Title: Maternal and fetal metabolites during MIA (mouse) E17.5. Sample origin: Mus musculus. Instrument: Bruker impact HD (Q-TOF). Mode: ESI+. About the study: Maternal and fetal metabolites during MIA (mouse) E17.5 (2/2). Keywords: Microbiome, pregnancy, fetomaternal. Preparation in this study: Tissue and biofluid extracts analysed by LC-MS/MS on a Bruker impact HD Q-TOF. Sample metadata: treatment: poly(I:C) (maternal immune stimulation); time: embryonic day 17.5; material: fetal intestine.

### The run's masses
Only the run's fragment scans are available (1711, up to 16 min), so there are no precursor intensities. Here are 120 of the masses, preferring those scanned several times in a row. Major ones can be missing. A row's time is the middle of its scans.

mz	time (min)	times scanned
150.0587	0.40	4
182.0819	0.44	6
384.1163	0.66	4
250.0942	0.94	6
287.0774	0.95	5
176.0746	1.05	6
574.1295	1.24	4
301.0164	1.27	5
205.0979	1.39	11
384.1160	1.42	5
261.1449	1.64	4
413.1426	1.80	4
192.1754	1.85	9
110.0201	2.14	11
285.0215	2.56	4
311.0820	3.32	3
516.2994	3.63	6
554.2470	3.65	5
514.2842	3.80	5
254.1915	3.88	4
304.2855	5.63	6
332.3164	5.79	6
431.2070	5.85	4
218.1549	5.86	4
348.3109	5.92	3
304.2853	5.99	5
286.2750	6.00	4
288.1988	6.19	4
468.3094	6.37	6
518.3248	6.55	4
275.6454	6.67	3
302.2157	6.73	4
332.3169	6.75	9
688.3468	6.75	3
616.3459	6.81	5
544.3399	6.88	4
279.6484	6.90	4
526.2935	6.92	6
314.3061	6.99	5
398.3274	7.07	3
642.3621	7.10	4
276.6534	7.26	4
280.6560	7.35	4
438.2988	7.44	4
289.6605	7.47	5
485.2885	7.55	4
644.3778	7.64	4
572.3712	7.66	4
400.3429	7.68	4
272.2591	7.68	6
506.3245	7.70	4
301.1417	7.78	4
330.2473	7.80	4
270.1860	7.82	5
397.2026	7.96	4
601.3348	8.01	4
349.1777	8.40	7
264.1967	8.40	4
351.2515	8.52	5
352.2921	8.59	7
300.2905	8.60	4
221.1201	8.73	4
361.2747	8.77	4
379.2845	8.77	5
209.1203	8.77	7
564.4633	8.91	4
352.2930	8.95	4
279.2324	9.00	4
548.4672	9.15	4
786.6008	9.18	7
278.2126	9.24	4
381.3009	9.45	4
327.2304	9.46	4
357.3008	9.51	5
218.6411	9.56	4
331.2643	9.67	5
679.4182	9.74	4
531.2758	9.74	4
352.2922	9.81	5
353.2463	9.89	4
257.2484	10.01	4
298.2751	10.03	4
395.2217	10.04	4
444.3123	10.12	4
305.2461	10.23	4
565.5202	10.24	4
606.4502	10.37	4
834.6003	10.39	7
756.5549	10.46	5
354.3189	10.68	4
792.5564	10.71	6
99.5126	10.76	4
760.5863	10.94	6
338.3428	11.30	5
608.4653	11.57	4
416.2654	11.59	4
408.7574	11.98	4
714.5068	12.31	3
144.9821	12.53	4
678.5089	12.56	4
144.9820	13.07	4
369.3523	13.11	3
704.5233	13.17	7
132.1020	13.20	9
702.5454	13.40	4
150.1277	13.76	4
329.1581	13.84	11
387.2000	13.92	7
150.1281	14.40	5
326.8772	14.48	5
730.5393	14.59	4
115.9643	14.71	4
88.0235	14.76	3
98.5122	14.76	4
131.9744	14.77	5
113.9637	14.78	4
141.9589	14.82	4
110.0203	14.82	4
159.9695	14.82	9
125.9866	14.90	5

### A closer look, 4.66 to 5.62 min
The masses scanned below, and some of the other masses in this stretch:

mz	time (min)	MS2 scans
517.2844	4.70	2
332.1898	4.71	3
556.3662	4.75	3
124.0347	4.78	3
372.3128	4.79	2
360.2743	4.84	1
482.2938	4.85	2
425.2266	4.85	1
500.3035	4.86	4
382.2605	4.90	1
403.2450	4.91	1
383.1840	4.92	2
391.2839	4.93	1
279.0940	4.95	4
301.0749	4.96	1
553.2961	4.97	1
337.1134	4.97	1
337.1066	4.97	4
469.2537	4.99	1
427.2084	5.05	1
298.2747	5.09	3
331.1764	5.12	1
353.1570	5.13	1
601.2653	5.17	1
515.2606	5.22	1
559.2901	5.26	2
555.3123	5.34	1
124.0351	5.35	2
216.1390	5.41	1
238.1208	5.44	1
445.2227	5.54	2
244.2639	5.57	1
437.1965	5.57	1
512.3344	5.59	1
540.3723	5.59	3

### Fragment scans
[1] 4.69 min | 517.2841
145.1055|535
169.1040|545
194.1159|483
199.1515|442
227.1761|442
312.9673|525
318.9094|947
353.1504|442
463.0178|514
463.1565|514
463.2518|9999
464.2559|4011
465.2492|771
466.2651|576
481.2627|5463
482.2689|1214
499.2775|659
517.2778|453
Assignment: Tentatively CC(CCC(=O)OCCS(=O)(=O)O)C1CCC2C3C(O)CC4CC(O)CCC4(C)C3CC(O)C12C or a related isomer (C26H44O8S, [M+H]+). (p = 0.51). Class: Steroids and steroid derivatives.
Candidates for C26H44O8S [M+H]+, with the chance of each: 0.36 CC(CCC(=O)OCCS(=O)(=O)O)C1CCC2C3C(O)CC4CC(O)CCC4(C)C3CC(O)C12C; 0.64 something else
Annotated peaks: 517.2778 C26H45O8S+ (precursor); 481.2627 C26H41O6S+ (2 H2O lost); 463.2518 C26H39O5S+ (3 H2O lost); 199.1515 C12H23S+; 169.1040 C10H17S+; 145.1055 C8H17S+

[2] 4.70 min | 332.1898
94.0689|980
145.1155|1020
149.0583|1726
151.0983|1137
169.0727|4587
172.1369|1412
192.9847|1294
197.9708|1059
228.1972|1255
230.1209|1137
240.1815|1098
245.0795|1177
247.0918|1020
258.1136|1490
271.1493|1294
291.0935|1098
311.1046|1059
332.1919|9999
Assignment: No confident match or formula.

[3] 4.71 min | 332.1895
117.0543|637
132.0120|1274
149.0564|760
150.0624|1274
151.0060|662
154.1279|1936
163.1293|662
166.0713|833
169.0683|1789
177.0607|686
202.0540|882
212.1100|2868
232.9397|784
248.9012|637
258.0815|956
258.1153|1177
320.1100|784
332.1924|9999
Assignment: Fragments with one fitting formula: 117.0543 C5H9O3+.

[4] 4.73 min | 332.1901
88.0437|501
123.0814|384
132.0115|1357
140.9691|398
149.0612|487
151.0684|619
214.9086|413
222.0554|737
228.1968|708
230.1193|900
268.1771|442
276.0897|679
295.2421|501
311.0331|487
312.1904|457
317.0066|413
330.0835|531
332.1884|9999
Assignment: Fragments with one fitting formula: 123.0814 C8H11O+.

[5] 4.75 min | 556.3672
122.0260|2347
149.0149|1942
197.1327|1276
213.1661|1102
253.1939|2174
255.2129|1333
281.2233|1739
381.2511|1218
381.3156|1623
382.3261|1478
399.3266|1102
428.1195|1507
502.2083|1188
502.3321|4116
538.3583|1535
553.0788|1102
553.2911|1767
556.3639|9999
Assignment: Likely formula C30H53NO6S ([M+H]+, ion C30H54NO6S+). (p = 0.83). Class: Steroids and steroid derivatives. A better scan would help confirm this.
Annotated peaks: 556.3639 C30H54NO6S+ (precursor); 538.3583 C30H52NO5S+ (H2O lost); 399.3266 C27H43O2+; 381.3156 C27H41O+; 381.2511 C21H35NO5+•; 253.1939 C19H25+; 213.1661 C13H25S+; 197.1327 C15H17+

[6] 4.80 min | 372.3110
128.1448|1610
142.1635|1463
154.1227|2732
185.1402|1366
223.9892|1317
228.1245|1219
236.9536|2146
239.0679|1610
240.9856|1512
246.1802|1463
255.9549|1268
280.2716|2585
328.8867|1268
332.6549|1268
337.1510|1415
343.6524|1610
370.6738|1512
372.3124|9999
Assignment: Ion formula probably C21H42NO4+. Much of the strong signal is not assigned to this ion.

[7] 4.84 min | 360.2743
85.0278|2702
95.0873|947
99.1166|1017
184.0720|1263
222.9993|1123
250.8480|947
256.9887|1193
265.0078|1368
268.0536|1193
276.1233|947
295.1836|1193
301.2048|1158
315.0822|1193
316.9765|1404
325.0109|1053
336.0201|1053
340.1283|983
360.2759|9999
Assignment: Fragments with one fitting formula: 99.1166 C7H15+, 85.0278 C4H5O2+.

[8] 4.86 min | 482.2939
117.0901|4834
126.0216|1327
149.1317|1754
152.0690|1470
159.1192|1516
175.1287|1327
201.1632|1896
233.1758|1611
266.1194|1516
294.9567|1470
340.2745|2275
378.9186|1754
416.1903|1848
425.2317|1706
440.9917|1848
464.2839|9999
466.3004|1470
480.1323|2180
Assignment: Losses from the precursor: H2O to 464.2839. Tentative formulas, best first: C26H44NO5S+ 0.70. Under C26H44NO5S+: assigned ions: 464.2839 C26H42NO4S+, 233.1758 C12H25O4+, 201.1632 C15H21+, 149.1317 C11H17+, 126.0216 C2H8NO3S+, 117.0901 C6H13O2+.

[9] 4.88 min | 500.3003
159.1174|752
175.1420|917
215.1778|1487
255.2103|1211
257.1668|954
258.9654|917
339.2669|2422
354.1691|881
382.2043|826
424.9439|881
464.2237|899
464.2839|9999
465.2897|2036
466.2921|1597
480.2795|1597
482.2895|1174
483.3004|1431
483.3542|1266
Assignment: Losses from the precursor: H2O to 482.2895. Fragments with one fitting formula: 159.1174 C12H15+.

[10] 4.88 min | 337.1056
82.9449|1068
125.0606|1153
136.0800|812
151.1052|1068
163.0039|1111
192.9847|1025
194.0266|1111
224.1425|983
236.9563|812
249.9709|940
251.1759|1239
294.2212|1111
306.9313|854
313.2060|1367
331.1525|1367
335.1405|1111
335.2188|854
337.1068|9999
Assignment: Ion formula probably C18H18NaO5+. A better scan would help confirm this.

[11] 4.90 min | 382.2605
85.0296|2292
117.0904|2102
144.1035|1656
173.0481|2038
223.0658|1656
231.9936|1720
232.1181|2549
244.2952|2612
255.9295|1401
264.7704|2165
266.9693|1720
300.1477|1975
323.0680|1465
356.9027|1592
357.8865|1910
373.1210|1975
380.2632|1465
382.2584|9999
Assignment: Level 3: CAR 14:3;O | C21H35NO5 | [M+H]+.
Annotated peaks: 382.2584 C21H36NO5+ (precursor); 232.1181 C10H18NO5+ (C11H18 lost); 173.0481 C10H7NO2+•; 117.0904 C6H13O2+; 85.0296 C4H5O2+

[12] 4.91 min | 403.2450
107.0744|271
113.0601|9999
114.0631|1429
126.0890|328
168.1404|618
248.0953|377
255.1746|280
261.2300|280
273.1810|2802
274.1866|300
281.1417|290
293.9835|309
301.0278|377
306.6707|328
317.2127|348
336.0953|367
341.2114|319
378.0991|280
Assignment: Likely formula C19H34N2O7 ([M+H]+, ion C19H35N2O7+). (p = 0.80). Class: Carboxylic acids and derivatives. This ion alone may not settle the call.
Annotated peaks: 273.1810 C13H25N2O4+ (C6H10O3 lost); 113.0601 C6H9O2+

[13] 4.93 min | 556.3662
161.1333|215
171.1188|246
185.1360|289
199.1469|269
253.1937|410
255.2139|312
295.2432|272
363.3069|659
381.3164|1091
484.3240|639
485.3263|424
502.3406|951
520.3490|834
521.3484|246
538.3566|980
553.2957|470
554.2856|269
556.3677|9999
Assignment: Likely formula C30H53NO6S ([M+H]+, ion C30H54NO6S+). (p = 0.88). Class: Steroids and steroid derivatives.
Annotated peaks: 556.3677 C30H54NO6S+ (precursor); 538.3566 C30H52NO5S+ (H2O lost); 520.3490 C30H50NO4S+ (2 H2O lost); 484.3240 C30H46NO2S+; 381.3164 C27H41O+; 295.2432 C22H31+; 255.2139 C16H31S+; 185.1360 C11H21S+; 161.1333 C12H17+

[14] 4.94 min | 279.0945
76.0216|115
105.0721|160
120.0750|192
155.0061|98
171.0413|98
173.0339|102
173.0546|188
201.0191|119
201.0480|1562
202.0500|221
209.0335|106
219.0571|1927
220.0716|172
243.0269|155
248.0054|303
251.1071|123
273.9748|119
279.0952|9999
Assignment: Ion formula probably C18H16OP+.

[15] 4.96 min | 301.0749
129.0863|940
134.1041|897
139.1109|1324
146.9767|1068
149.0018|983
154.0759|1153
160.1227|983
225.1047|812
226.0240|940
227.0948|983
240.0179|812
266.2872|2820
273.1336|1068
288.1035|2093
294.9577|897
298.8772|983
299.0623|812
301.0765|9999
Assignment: Ion formula probably C18H15NaOP+. This ion alone may not settle the call.

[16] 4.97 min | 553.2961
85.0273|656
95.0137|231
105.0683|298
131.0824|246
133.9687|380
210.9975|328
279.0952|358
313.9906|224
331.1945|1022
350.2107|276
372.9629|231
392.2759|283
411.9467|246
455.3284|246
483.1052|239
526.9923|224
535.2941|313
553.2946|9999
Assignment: Fragments with one fitting formula: 95.0137 C5H3O2+.

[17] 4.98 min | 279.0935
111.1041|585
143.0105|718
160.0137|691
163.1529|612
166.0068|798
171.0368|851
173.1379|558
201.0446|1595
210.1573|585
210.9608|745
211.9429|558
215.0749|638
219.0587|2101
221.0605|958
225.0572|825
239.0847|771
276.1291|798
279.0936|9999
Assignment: Ion formula probably C18H16OP+. A better scan would help confirm this.

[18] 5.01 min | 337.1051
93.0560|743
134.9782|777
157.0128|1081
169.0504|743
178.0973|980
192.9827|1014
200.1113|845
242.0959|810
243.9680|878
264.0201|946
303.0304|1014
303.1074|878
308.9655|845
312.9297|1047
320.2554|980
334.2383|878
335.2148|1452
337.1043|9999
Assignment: Ion formula probably C18H18NaO5+. A better scan would help confirm this.

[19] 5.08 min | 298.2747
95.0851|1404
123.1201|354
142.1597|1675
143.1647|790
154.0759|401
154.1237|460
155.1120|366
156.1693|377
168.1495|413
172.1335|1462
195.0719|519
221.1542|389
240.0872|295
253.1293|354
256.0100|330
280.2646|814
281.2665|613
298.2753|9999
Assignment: Likely formula C18H35NO2 ([M+H]+, ion C18H36NO2+).

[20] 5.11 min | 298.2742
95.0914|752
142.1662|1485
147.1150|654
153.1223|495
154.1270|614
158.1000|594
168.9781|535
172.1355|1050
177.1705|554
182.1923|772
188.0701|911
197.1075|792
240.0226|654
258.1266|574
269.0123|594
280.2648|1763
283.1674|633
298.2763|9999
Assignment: The ion is C18H36NO2+.

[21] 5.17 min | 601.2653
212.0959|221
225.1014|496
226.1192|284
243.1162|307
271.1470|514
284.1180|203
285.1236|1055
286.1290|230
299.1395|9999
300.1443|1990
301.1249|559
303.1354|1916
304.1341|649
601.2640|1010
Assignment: The ion is C33H37N4O7+. (p = 0.95). Class: Tetrapyrroles and derivatives.
Annotated peaks: 601.2640 C33H37N4O7+ (precursor); 304.1341 C20H18NO2+; 303.1354 C16H19N2O4+; 299.1395 C17H19N2O3+; 285.1236 C16H17N2O3+; 271.1470 C21H19+; 225.1014 C14H13N2O+

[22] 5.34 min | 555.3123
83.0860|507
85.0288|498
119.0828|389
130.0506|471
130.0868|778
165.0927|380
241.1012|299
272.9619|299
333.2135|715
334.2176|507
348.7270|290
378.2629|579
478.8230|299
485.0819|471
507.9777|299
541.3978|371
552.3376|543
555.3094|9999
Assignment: Fragments with one fitting formula: 130.0506 C5H8NO3+, 85.0288 C4H5O2+, 83.0860 C6H11+.

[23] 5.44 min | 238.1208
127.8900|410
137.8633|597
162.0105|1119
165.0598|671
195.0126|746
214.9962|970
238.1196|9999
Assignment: Ion formula probably C14H17NNaO+. This ion alone may not settle the call.

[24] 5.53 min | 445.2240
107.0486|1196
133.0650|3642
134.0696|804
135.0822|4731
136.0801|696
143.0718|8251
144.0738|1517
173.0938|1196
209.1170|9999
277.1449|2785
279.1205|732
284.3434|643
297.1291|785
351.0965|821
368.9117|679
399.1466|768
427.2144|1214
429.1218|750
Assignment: Likely formula C25H32O7 ([M+H]+, ion C25H33O7+). A better scan would help confirm this. (p = 0.75).
Candidates for C25H32O7 [M+H]+, with the chance of each: 0.15 C=C(C)C(=O)OCC(O)COc1ccc(C(C)(C)c2ccc(OCC(O)CO)cc2)cc1 (in silico); 0.85 something else
Annotated peaks: 427.2144 C25H31O6+ (H2O lost); 297.1291 C22H17O+; 277.1449 C16H21O4+ (C9H12O3 lost); 209.1170 C12H17O3+; 133.0650 C9H9O+; 107.0486 C7H7O+

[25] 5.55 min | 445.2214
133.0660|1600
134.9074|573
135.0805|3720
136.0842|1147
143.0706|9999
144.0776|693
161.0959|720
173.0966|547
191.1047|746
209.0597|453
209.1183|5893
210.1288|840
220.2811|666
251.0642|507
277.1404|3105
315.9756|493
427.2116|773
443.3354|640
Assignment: Likely formula C25H32O7 ([M+H]+, ion C25H33O7+). (p = 0.80). Class: Benzene and substituted derivatives.
Candidates for C25H32O7 [M+H]+, with the chance of each: 0.20 C=C(C)C(=O)OCC(O)COc1ccc(C(C)(C)c2ccc(OCC(O)CO)cc2)cc1 (in silico); 0.80 something else
Annotated peaks: 427.2116 C25H31O6+ (H2O lost); 209.1183 C12H17O3+; 209.0597 C14H9O2+; 173.0966 C12H13O+; 161.0959 C11H13O+; 143.0706 C7H11O3+; 135.0805 C9H11O+; 133.0660 C9H9O+

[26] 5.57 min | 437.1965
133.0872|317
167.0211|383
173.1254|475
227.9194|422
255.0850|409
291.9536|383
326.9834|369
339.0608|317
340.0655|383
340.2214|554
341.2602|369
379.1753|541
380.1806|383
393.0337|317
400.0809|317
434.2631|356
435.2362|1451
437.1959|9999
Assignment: Ion formula probably C24H30NaO6+. This ion alone may not settle the call.

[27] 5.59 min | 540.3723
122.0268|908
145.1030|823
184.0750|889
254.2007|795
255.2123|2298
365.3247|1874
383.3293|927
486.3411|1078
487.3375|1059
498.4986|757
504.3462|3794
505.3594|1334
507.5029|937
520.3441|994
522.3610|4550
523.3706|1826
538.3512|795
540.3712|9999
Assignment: Ion formula probably C30H54NO5S+. A better scan would help confirm this. (p = 0.71).
Annotated peaks: 540.3712 C30H54NO5S+ (precursor); 523.3706 C30H53NO4S+•; 522.3610 C30H52NO4S+ (H2O lost); 505.3594 C30H51NO3S+•; 486.3411 C30H48NO2S+ (3 H2O lost); 383.3293 C27H43O+; 365.3247 C24H45S+ (C6H9NO5 lost); 255.2123 C19H27+; 184.0750 C12H10NO+; 122.0268 C3H8NO2S+

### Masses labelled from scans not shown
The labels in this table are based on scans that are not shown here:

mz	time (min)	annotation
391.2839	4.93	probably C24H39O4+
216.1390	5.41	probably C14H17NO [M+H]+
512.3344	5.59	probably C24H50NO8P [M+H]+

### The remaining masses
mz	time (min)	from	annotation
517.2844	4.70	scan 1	tentatively CC(CCC(=O)OCCS(=O)(=O)O)C1CCC2C3C(O)CC4CC(O)CCC4(C)C3CC(O)C12C or an isomer, C26H44O8S [M+H]+
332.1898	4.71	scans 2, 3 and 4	not assigned
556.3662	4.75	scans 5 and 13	probably C30H53NO6S [M+H]+
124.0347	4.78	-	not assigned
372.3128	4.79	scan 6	tentatively C21H42NO4+ (the spectrum may be mixed)
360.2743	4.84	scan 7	not assigned
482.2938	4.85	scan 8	not assigned
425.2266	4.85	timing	probably [M+Na]+ of the molecule that gives 403.2450 (C19H34N2O7)
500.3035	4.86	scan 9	not assigned
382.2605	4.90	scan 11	CAR 14:3;O, C21H35NO5 [M+H]+
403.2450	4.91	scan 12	probably C19H34N2O7 [M+H]+
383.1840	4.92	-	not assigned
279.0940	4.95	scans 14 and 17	tentatively C18H16OP+
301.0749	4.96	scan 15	tentatively C18H15NaOP+
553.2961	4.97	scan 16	not assigned
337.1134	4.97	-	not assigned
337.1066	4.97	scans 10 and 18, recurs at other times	tentatively C18H18NaO5+ (perhaps background, or a peak's tail)
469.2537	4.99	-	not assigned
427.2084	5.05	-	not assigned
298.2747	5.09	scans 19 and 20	probably C18H35NO2 [M+H]+
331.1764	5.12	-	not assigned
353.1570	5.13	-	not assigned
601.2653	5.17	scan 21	C33H37N4O7+
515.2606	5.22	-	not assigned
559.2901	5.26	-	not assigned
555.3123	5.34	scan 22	not assigned
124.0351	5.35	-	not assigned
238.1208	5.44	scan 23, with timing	probably [M+Na]+ of the molecule that gives 216.1390 (C14H17NO)
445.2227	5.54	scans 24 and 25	probably C25H32O7 [M+H]+
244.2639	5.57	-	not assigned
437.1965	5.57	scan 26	tentatively C24H30NaO6+
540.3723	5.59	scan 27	tentatively C30H54NO5S+

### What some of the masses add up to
- At 4.91 min, 2 masses probably come from one molecule, C19H34N2O7: 403.2450 [M+H]+ and 425.2266 [M+Na]+.
- At 5.41 min, 2 masses probably come from one molecule, C14H17NO: 216.1390 [M+H]+ and 238.1208 [M+Na]+.